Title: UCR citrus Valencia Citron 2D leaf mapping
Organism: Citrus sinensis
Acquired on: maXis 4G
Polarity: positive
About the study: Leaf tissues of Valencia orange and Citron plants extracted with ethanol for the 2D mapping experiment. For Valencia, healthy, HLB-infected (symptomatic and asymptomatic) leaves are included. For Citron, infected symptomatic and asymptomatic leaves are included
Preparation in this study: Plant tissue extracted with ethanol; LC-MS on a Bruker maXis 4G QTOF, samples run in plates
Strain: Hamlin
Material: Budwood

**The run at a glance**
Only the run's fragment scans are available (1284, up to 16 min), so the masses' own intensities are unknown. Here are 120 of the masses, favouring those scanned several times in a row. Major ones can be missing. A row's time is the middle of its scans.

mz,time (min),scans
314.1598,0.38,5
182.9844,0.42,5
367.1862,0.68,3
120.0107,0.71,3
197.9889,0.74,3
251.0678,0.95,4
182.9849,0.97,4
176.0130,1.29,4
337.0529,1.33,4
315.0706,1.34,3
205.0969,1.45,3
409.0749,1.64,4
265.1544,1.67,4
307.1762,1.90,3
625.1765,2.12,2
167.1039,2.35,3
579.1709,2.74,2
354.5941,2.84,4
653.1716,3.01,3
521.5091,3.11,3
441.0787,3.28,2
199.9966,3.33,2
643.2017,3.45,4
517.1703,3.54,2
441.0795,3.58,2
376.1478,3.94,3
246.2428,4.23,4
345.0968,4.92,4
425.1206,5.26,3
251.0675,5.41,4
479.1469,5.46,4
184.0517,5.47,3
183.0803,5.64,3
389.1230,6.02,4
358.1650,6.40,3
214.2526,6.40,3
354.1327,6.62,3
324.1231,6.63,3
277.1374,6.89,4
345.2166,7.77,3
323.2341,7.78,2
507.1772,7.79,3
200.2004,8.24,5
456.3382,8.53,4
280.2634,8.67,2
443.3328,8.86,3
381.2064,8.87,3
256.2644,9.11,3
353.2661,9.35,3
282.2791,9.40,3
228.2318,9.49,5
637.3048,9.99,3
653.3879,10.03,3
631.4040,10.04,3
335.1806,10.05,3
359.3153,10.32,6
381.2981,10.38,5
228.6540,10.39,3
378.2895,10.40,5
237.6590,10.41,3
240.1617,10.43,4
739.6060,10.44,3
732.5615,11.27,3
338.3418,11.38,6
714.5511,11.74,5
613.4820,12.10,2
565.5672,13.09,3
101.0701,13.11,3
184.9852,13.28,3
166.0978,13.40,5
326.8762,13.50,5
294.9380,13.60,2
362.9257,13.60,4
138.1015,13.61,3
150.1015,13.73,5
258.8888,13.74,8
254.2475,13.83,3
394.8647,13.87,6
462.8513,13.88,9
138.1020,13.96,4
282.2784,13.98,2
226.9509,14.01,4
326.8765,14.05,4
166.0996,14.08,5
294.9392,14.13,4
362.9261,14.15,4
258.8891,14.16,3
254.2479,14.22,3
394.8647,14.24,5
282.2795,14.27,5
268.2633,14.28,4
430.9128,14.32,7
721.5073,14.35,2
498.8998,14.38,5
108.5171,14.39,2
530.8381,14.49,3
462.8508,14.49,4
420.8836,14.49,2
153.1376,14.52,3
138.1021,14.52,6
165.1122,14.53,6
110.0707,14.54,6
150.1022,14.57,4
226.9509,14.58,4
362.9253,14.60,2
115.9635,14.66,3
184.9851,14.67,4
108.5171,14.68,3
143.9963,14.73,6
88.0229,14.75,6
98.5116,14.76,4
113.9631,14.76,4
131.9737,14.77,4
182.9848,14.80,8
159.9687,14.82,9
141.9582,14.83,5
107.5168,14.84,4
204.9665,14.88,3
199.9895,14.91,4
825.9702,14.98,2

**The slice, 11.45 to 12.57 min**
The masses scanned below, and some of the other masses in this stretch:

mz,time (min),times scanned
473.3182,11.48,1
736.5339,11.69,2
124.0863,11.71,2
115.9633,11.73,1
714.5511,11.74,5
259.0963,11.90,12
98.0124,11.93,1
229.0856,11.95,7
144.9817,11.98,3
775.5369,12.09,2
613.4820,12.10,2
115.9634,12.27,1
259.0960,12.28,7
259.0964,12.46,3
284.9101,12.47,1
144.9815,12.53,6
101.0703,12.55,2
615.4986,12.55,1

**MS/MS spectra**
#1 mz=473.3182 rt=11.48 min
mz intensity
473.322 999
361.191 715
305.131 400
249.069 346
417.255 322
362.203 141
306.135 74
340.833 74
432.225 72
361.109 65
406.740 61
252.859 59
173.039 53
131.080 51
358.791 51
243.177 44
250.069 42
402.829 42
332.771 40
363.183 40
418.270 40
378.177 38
Precursor loses C4H8 to 417.255. Tentative formulas, best first: C24H51NaO3PS+ 0.20.

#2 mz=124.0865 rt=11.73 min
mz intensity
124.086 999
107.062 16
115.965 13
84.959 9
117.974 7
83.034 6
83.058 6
The ion is C6H10N3+. A better scan would help confirm this.

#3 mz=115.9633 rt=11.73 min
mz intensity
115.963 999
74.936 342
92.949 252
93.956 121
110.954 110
Reads as inorganic or metal-containing ion. A better scan would help confirm this.

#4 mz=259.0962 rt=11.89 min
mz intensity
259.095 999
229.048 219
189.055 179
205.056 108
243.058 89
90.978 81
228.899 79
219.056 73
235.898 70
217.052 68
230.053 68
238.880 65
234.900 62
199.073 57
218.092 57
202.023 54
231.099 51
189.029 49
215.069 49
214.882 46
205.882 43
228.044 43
Tentative composition C15H15O4+.

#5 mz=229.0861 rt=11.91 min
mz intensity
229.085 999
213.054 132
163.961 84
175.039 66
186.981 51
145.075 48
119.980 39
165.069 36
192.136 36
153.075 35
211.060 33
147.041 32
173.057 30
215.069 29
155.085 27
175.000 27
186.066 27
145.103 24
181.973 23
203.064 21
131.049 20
The ion is C14H13O3+. A better scan would help confirm this.

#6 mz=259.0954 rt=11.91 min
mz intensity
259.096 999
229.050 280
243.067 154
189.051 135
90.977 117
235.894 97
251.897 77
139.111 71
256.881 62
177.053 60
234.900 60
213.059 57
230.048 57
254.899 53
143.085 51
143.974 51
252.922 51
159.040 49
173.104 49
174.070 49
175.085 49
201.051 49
The ion is C15H15O4+. A better scan would help confirm this.

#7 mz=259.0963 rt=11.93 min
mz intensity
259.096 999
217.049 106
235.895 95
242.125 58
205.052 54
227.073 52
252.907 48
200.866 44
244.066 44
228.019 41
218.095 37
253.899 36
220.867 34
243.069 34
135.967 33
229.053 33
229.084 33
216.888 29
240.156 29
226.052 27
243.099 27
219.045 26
Tentative composition C15H15O4+.

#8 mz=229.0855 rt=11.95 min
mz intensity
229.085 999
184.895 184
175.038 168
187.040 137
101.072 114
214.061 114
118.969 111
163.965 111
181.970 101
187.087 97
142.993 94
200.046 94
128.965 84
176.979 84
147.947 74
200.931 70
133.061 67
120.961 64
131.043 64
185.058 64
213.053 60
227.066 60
The ion is C14H13O3+. A better scan would help confirm this.

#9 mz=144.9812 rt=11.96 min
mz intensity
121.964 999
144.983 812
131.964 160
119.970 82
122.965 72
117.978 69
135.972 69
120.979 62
Reads as inorganic or metal-containing ion.

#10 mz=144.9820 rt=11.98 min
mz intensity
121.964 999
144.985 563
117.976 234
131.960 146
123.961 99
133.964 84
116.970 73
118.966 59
Reads as inorganic or metal-containing ion.

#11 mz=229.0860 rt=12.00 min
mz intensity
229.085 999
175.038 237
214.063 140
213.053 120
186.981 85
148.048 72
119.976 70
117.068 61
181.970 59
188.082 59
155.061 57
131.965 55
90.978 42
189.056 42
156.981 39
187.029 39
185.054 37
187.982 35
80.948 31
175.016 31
The ion is C14H13O3+. A better scan would help confirm this.

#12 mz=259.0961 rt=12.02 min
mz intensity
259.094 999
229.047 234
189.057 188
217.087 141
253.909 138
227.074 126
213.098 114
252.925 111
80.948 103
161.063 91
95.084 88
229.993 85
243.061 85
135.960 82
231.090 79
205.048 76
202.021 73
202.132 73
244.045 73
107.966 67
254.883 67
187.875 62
Tentative composition C15H15O4+.

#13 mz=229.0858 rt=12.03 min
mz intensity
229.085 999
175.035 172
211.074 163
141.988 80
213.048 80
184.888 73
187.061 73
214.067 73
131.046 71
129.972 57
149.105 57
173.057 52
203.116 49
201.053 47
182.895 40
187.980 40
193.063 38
Ion C14H13O3+, likely [M+H]+ of C14H12O3; structure open.

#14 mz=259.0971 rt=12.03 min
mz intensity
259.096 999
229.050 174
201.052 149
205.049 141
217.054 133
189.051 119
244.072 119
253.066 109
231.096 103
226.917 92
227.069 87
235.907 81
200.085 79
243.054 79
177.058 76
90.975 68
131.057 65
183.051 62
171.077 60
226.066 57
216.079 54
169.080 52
The ion is C15H15O4+. A better scan would help confirm this.

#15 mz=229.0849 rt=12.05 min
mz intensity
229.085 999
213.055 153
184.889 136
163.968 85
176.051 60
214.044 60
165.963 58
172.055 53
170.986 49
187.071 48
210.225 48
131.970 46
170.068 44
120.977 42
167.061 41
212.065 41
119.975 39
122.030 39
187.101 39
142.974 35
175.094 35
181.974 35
The ion is C14H13O3+. A better scan would help confirm this.

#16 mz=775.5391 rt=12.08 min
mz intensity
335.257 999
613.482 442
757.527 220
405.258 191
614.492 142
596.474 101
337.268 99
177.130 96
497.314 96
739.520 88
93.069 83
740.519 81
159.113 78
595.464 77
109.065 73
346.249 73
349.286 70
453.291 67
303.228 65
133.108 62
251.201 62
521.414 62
Precursor loses H2O to 757.527.

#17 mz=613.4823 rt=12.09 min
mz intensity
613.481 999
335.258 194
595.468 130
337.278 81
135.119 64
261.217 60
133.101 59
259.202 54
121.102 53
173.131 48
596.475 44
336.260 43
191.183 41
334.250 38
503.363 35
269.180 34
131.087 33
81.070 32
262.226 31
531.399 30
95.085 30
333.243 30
The ion is C39H65O5+.

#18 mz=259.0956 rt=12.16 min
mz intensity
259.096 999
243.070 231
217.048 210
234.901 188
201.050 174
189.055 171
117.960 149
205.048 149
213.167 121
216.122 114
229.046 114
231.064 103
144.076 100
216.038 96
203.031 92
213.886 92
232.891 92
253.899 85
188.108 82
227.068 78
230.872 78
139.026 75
The ion is C15H15O4+. A better scan would help confirm this.

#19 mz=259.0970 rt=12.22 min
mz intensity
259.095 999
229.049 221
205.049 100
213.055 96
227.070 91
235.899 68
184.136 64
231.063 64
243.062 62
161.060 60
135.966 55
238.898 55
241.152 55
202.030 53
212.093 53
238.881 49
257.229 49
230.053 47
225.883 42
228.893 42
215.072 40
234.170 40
The ion is C15H15O4+. A better scan would help confirm this.

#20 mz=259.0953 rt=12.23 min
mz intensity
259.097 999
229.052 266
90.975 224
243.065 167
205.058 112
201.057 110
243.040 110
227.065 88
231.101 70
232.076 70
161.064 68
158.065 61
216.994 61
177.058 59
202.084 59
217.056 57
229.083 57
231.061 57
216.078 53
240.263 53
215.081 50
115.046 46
The ion is C15H15O4+. A better scan would help confirm this.

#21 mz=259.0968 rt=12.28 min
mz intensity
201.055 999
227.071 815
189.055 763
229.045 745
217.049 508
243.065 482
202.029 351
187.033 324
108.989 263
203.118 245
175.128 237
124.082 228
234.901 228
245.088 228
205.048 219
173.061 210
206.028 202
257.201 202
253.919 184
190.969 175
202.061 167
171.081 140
Precursor loses CH4O to 227.071, C3H6 to 217.049.

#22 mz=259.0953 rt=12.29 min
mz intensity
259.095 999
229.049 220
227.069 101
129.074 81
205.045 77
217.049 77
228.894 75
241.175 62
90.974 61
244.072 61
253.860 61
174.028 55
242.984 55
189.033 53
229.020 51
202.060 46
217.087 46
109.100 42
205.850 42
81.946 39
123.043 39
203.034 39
The ion is C15H15O4+. A better scan would help confirm this.

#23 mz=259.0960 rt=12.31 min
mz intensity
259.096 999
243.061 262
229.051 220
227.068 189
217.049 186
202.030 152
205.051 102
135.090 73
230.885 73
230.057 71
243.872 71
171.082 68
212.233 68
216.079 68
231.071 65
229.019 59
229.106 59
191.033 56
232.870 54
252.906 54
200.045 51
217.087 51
Tentative composition C15H15O4+.

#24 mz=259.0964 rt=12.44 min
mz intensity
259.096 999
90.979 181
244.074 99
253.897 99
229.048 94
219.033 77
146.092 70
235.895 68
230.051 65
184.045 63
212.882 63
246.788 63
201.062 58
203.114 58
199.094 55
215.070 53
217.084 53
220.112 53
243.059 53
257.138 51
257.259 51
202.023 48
The ion is C15H15O4+. A better scan would help confirm this.

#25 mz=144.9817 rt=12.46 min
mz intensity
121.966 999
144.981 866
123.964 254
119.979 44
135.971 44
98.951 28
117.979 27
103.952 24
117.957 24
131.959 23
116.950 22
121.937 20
Reads as inorganic or metal-containing ion.

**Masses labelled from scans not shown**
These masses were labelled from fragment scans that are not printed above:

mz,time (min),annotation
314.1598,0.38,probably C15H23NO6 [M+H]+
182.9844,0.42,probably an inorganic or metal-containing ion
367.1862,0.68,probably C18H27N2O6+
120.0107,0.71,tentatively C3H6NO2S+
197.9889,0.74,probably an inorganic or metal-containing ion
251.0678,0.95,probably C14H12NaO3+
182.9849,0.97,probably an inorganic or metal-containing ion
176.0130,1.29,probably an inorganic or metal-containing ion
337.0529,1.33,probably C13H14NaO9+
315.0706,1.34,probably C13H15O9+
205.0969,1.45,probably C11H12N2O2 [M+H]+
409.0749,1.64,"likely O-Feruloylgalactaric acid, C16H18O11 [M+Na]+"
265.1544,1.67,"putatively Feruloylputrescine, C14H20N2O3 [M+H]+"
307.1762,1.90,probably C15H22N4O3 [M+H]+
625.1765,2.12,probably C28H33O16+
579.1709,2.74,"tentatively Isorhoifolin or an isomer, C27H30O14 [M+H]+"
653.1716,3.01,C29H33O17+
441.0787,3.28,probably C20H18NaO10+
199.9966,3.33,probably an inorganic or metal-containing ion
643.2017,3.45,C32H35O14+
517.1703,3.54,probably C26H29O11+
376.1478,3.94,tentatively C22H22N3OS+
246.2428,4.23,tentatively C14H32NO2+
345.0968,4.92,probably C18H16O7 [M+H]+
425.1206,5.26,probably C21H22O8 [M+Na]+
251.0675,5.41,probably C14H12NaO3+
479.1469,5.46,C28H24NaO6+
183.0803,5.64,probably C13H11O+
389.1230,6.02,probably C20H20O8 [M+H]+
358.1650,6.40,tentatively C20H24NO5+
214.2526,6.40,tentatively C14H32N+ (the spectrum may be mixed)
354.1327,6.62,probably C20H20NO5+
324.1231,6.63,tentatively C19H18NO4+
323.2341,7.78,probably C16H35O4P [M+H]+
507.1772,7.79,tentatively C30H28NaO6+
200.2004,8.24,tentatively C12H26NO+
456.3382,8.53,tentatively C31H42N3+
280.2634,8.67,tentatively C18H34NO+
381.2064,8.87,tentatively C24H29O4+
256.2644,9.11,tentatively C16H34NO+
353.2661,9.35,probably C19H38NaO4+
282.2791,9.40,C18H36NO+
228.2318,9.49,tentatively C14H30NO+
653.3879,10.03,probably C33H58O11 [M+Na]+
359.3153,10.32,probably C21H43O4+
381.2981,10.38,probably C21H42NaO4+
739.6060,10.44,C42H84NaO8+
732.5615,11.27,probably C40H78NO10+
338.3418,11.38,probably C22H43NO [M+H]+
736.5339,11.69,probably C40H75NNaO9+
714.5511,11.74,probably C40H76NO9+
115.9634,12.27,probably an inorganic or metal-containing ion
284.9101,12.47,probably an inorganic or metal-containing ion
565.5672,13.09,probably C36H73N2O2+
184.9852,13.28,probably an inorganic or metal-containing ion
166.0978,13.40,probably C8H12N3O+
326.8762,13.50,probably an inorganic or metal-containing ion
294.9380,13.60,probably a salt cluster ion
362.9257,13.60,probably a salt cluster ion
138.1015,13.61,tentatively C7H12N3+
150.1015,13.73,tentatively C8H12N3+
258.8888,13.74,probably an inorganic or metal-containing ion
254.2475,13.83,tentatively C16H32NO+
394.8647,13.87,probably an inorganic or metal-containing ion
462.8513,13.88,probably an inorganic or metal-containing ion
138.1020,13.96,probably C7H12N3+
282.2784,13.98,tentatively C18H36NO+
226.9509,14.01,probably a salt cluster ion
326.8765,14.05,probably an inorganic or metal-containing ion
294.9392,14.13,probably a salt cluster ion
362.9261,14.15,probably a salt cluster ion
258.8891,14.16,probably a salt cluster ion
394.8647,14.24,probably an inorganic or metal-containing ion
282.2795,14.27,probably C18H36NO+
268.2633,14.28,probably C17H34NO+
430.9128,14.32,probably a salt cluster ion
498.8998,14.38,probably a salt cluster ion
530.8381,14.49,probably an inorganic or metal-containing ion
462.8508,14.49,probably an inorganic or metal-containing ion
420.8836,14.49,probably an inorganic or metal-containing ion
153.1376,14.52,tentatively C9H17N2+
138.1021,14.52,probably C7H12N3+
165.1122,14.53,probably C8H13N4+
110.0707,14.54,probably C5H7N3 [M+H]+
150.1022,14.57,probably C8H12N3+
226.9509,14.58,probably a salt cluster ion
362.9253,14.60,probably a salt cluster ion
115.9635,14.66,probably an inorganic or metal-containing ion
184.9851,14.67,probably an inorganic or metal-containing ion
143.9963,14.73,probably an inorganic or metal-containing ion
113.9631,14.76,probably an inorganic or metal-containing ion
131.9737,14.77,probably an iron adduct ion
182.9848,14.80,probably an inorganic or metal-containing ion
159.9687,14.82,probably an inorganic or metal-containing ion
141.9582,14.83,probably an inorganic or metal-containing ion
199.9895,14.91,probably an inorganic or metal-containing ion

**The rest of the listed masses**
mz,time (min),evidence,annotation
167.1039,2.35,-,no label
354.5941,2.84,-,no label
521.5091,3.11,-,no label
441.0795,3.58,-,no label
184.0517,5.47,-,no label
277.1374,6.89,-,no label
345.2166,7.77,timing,probably [M+Na]+ of the molecule that gives 323.2341 (C16H35O4P)
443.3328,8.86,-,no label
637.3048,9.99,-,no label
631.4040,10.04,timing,probably [M+H]+ of the molecule that gives 653.3879 (C33H58O11)
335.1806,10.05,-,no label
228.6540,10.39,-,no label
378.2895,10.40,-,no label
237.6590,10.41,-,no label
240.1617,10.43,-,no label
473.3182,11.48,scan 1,no label
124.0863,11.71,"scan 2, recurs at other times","probably C6H10N3+ (perhaps background, or a peak's tail)"
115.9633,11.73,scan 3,probably an inorganic or metal-containing ion
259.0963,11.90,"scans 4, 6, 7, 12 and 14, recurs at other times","tentatively C15H15O4+ (perhaps background, or a peak's tail)"
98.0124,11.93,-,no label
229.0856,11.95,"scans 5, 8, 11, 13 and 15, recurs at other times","probably C14H12O3 [M+H]+ (perhaps background, or a peak's tail)"
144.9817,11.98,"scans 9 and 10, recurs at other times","probably an inorganic or metal-containing ion (perhaps background, or a peak's tail)"
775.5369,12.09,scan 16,no label
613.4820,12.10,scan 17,probably C39H65O5+
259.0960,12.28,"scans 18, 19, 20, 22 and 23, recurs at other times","probably C15H15O4+ (perhaps background, or a peak's tail)"
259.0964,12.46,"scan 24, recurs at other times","probably C15H15O4+ (perhaps background, or a peak's tail)"
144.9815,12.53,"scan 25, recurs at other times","probably an inorganic or metal-containing ion (perhaps background, or a peak's tail)"
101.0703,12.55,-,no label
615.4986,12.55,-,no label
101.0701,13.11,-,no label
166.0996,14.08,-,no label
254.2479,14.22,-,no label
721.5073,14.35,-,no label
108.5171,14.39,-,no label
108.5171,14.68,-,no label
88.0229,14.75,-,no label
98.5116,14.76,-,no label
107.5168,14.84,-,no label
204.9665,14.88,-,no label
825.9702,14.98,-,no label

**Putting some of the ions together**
- At 7.78 min, 2 masses probably come from one molecule, C16H35O4P: 323.2341 [M+H]+ and 345.2166 [M+Na]+.
- At 10.03 min, 2 masses probably come from one molecule, C33H58O11: 653.3879 [M+Na]+ and 631.4040 [M+H]+.